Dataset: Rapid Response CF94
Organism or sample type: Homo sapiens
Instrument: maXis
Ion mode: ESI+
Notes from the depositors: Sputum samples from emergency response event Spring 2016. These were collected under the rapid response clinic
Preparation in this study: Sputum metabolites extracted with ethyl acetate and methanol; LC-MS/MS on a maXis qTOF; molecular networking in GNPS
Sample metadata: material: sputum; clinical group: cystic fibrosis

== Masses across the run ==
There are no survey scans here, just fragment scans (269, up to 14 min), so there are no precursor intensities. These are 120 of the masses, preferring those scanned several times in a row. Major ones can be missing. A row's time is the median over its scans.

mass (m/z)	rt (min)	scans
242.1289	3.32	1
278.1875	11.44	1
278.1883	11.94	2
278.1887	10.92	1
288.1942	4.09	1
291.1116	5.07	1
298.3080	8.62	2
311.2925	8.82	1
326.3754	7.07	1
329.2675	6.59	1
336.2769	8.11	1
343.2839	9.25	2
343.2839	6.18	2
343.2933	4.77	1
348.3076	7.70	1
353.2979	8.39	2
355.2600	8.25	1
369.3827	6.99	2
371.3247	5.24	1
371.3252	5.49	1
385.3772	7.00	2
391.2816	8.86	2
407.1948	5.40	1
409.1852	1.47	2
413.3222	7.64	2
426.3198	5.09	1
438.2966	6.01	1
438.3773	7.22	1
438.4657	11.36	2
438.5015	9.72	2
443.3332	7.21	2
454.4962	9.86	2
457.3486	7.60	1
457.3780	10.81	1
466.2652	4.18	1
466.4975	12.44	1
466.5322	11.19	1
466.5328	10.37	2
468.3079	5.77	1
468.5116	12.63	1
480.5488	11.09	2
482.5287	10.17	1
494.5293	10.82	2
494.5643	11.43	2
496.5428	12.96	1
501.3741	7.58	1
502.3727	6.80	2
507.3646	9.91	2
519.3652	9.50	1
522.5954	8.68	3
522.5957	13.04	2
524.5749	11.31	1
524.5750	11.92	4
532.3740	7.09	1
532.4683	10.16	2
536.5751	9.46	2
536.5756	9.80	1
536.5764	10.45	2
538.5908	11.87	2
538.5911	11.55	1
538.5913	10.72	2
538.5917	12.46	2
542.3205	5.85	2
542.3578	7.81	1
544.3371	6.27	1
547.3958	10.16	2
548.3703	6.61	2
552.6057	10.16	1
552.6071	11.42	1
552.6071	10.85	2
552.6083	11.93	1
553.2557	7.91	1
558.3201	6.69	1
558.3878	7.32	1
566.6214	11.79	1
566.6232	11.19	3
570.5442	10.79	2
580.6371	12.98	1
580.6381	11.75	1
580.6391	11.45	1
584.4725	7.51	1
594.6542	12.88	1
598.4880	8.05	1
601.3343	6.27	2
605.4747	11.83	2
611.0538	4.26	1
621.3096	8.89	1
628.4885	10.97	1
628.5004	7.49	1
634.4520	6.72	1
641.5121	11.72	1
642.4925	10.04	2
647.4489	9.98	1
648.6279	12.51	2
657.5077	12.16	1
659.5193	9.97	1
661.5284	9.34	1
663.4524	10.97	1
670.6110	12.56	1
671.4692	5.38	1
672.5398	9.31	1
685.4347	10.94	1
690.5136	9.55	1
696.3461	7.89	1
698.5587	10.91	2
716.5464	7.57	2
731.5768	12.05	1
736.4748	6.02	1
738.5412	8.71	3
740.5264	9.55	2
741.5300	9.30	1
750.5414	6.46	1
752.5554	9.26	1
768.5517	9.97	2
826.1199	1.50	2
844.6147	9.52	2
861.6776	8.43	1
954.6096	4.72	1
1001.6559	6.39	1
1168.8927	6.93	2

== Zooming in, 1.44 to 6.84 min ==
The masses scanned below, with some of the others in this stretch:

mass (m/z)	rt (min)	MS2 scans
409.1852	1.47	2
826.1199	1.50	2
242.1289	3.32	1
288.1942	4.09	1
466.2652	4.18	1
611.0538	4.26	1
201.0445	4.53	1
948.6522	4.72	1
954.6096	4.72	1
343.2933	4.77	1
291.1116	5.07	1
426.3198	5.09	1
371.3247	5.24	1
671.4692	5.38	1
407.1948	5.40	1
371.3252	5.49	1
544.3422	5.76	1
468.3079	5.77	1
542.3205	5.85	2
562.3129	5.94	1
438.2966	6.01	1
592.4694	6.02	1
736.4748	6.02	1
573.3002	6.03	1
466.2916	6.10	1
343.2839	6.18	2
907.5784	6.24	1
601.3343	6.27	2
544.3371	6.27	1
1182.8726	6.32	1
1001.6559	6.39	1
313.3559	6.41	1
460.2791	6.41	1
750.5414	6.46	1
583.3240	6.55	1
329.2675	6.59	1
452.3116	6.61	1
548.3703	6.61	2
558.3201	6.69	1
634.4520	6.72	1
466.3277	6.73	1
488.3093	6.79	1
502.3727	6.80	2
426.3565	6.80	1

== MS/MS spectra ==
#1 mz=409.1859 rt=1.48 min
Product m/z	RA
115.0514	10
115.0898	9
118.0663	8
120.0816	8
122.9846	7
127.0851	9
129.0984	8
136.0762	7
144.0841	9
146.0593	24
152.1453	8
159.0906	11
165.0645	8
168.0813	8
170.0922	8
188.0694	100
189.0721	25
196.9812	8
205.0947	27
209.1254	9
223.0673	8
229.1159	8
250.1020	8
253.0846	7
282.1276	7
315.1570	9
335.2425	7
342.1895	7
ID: Tentative composition C22H25N4O4+.
Peak formulas, by exact mass: 282.1276: C21H16N+; 209.1254: C6H17N4O4+; 188.0694: C9H8N4O+•; 170.0922: C7H12N3O2+; 168.0813: C12H10N+; 146.0593: C9H8NO+; 136.0762: C8H10NO+; 120.0816: C8H10N+

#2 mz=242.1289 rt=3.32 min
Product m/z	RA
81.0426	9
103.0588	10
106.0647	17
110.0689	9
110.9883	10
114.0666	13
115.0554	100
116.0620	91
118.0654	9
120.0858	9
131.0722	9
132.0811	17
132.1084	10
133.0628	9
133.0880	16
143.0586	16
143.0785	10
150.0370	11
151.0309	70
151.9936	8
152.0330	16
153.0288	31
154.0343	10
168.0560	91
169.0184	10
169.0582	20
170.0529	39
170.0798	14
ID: Best structure, with high confidence: threo-Dihydrobupropion, CC(NC(C)(C)C)C(O)c1cccc(Cl)c1 (C13H20ClNO, [M+H]+).

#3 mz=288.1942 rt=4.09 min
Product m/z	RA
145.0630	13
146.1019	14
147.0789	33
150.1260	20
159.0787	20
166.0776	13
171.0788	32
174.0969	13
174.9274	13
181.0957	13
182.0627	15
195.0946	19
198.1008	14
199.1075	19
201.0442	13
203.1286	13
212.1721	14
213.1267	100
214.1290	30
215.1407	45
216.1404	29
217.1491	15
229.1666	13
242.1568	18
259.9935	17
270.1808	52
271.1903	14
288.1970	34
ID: Tentative composition C18H26NO2+. Much of the strong signal is not assigned to this ion.

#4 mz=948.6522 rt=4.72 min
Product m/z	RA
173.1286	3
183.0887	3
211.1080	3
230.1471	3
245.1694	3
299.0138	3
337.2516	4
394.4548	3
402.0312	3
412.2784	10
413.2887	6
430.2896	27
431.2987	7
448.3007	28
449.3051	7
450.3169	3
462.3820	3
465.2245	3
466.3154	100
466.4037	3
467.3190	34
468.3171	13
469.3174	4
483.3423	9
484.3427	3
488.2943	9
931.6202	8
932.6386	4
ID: Tentatively glycocholic acid, CC(CCC(=O)NCC(=O)O)C1CCC2C3C(O)CC4CC(O)CCC4(C)C3CC(O)C12C or a related isomer (C26H43NO6, [2M+NH4]+). Another ion of the same compound would help confirm this.
Peak formulas, by exact mass: 483.3423: C26H47N2O6+; 469.3174: C26H45O7+; 468.3171: C22H46NO9+; 466.3154: C26H44NO6+; 430.2896: C21H40N3O6+; 413.2887: C23H41O6+

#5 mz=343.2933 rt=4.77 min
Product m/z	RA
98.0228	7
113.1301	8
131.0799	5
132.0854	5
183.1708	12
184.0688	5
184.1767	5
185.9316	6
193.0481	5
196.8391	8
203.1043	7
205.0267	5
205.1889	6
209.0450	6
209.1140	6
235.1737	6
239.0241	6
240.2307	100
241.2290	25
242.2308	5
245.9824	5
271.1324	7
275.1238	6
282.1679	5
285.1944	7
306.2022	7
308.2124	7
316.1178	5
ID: Tentative composition C19H39N2O3+.

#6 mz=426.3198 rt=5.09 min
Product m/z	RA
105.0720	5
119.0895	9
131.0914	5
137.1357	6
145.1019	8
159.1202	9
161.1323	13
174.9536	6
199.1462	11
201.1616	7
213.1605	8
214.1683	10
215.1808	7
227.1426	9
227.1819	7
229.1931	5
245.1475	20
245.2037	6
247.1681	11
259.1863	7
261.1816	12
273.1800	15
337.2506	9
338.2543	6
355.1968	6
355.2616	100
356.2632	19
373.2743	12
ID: Tentatively cholic acid, CC(CCC(=O)O)C1CCC2C3C(O)CC4CC(O)CCC4(C)C3CC(O)C12C or a related isomer (C24H40O5, [M+NH4]+). Class: Steroids and steroid derivatives.
Peak formulas, by exact mass: 373.2743: C24H37O3+ (2 H2O + NH3 lost); 355.2616: C24H35O2+; 227.1426: C16H19O+; 161.1323: C12H17+; 145.1019: C11H13+
Possible structures for C24H40O5 [M+NH4]+ (probability): cholic acid, CC(CCC(=O)O)C1CCC2C3C(O)CC4CC(O)CCC4(C)C3CC(O)C12C: 0.25; Muricholic acid, CC(CCC(=O)O)C1CCC2C3C(O)C(O)C4CC(O)CCC4(C)C3CCC12C: 0.21; 1,3,12-Trihydroxycholan-24-oic acid, CC(CCC(=O)O)C1CCC2C3CCC4CC(O)CC(O)C4(C)C3CC(O)C12C: 0.10; CC(CCC(=O)O)C1CC(O)C2C3CCC4CC(O)CCC4(C)C3C(O)CC12C: 0.05; avicholic acid, CC(CCC(=O)O)C1C(O)CC2C3C(O)CC4CC(O)CCC4(C)C3CCC21C: 0.03; something else: 0.36

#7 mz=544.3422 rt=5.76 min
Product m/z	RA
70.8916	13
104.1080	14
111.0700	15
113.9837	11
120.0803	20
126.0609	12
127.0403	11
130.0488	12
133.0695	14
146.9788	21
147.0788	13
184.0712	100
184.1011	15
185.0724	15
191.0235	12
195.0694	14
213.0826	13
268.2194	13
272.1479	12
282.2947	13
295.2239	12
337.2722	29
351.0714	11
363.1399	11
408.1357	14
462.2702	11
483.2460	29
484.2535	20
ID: Tentative composition C28H51NO7P+. A better scan would help confirm this.

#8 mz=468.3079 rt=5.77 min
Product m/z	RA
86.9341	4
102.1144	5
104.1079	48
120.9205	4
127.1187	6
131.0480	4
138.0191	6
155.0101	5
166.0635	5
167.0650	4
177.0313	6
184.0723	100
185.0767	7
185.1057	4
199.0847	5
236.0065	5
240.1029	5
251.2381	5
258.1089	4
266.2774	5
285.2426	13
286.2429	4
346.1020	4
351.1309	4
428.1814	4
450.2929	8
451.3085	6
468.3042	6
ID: Composition C22H47NO7P+; not identified further. Class: Glycerophospholipids.
Peak formulas, by exact mass: 468.3042: C22H47NO7P+ precursor; 285.2426: C17H33O3+ (C5H14NO4P lost); 258.1089: C8H21NO6P+; 251.2381: C17H31O+; 177.0313: C6H10O4P+; 166.0635: C5H13NO3P+; 155.0101: C3H8O5P+; 138.0191: C6H4NO3+; 104.1079: C5H14NO+

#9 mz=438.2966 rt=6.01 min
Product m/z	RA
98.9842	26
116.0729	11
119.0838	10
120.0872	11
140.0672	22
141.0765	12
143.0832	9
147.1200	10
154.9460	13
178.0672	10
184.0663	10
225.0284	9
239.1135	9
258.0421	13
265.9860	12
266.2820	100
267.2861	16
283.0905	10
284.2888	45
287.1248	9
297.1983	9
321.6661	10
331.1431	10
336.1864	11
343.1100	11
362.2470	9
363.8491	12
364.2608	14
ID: Tentative composition C21H45NO6P+. A better scan would help confirm this.

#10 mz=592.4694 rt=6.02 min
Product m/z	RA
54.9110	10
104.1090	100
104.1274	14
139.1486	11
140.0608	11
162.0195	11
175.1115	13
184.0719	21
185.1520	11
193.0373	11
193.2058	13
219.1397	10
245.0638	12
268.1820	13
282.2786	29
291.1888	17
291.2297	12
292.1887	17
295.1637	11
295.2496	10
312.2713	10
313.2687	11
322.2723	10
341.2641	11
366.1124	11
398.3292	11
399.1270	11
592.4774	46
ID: Tentative composition C32H67NO6P+.

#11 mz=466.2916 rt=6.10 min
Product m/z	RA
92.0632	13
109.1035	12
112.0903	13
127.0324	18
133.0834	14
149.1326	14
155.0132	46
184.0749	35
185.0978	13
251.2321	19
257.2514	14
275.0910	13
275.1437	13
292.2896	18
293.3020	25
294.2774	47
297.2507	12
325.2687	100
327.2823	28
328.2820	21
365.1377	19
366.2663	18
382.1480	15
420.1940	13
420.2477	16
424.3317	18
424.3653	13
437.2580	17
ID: Tentative composition C22H45NO7P+. A better scan would help confirm this.

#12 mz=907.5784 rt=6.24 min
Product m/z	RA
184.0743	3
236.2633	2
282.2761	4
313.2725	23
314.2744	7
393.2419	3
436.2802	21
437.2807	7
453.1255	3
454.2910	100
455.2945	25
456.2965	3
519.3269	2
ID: Composition C42H89N2O14P2+; not identified further. Class: Glycerophospholipids.
Peak formulas, by exact mass: 436.2802: C21H43NO6P+; 313.2725: C19H37O3+

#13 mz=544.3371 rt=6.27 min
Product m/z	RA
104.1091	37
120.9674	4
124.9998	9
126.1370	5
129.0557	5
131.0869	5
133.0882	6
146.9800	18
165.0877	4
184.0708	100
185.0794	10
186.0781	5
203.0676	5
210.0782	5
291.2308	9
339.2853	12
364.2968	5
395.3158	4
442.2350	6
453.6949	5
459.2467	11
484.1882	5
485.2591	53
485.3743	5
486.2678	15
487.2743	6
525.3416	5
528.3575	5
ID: Tentative composition C26H52NNaO7P+. Class: Glycerophospholipids.
Peak formulas, by exact mass: 459.2467: C21H41NaO7P+ (C5H11N lost); 442.2350: C20H38NNaO6P+ (C6H14O lost); 395.3158: C24H43O4+; 339.2853: C19H40NaO3+; 185.0794: C7H14NaO4+; 165.0877: C8H14NaO2+

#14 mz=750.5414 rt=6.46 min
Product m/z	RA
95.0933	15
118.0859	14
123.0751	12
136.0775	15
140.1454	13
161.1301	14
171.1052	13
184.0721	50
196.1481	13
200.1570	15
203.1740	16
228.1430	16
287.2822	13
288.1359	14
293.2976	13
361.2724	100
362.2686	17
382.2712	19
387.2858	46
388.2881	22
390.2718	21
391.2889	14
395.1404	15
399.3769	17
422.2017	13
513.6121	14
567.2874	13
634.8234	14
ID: Tentative composition C43H77NO7P+.

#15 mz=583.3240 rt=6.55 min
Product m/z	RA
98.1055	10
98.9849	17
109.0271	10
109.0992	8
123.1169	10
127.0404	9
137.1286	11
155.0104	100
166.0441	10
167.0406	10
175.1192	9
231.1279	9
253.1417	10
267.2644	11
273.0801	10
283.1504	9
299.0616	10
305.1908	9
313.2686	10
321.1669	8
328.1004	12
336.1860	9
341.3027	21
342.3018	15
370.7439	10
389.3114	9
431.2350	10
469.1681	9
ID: Tentative composition C27H52O11P+. Another ion of the same compound would help confirm this.
Peak formulas, by exact mass: 305.1908: C22H25O+; 155.0104: C3H8O5P+; 123.1169: C9H15+; 98.9849: H4O4P+

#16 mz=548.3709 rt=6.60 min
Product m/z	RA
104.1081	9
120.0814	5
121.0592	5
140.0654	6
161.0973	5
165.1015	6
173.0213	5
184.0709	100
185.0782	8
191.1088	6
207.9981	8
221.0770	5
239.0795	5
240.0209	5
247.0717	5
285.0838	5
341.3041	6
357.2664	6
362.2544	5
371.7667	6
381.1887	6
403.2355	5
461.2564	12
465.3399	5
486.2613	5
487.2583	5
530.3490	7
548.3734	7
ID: Composition C28H55NO7P+; not identified further.

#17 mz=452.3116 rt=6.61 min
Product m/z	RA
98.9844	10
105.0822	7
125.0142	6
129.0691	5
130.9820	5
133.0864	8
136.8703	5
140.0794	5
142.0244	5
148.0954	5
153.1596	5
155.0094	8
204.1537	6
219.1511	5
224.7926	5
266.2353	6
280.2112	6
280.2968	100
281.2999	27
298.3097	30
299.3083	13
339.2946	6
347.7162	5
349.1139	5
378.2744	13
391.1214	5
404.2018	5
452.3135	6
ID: Tentative composition C22H47NO6P+.

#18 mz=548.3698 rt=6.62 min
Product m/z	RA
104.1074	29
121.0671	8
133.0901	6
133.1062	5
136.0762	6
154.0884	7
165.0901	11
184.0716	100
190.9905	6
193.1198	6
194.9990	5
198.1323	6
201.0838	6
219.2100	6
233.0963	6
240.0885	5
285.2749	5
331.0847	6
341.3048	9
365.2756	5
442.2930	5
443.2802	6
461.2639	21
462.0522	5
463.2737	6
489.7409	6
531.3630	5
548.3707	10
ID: Composition C28H55NO7P+; not identified further.

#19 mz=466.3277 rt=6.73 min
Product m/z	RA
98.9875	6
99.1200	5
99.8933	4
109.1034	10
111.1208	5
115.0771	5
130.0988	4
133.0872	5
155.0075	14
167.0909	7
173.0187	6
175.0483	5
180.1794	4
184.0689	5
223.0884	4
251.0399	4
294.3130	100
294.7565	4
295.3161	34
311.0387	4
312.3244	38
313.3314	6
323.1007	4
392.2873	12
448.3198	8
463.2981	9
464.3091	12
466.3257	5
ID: Composition C23H49NO6P+; not identified further.

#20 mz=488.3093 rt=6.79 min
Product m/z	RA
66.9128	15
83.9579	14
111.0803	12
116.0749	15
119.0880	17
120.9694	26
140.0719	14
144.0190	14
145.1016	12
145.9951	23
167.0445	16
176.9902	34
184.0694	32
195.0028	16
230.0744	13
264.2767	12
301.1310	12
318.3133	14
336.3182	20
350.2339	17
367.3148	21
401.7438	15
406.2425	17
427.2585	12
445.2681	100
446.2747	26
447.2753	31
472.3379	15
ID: Tentatively the lipid LPE O-18:1 (C23H48NO6P, [M+Na]+).

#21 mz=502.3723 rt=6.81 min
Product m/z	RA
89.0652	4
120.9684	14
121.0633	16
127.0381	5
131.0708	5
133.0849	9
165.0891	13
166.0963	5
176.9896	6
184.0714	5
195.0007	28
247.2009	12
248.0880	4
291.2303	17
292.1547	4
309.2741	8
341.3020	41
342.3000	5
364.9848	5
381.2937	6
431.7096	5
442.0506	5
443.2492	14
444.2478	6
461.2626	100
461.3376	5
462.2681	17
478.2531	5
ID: Tentative composition C27H52NO7+. This spectrum alone may not be enough to confirm it. Much of the strong signal is not assigned to this ion.

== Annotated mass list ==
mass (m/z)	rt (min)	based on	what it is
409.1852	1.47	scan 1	tentatively C22H25N4O4+
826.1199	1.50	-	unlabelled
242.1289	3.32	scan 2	likely threo-Dihydrobupropion, C13H20ClNO [M+H]+
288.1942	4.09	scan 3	tentatively C18H26NO2+ (the spectrum may be mixed)
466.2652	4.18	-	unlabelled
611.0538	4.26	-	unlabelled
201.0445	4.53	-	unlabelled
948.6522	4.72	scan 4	tentatively glycocholic acid or an isomer, C26H43NO6 [2M+NH4]+
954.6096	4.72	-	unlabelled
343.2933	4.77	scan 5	tentatively C19H39N2O3+
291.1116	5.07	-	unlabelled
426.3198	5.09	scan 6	tentatively cholic acid or an isomer, C24H40O5 [M+NH4]+
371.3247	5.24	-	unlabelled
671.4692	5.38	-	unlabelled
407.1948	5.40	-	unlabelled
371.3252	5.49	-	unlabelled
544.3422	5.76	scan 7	tentatively C28H51NO7P+
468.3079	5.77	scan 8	C22H47NO7P+
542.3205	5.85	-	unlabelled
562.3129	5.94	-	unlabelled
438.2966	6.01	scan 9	tentatively C21H45NO6P+
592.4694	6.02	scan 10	tentatively C32H67NO6P+
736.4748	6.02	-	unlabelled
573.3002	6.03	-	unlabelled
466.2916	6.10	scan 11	tentatively C22H45NO7P+
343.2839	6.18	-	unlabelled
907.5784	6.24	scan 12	C42H89N2O14P2+
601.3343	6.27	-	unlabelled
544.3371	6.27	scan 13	tentatively C26H52NNaO7P+
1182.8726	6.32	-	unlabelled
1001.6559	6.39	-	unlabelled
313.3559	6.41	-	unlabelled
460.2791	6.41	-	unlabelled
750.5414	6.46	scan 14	tentatively C43H77NO7P+
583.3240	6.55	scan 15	tentatively C27H52O11P+
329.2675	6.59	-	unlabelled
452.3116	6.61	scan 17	tentatively C22H47NO6P+
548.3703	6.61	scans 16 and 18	probably C28H55NO7P+
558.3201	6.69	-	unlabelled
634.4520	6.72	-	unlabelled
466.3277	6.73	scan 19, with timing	probably [M+H]+ of the molecule that gives 488.3093 (tentatively LPE O-18:1)
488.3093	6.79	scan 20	tentatively LPE O-18:1, C23H48NO6P [M+Na]+
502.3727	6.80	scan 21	tentatively C27H52NO7+ (the spectrum may be mixed)
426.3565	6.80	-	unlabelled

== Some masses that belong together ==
- At 6.79 min, 2 masses probably come from one molecule, tentatively LPE O-18:1 (C23H48NO6P): 488.3093 [M+Na]+ and 466.3277 [M+H]+.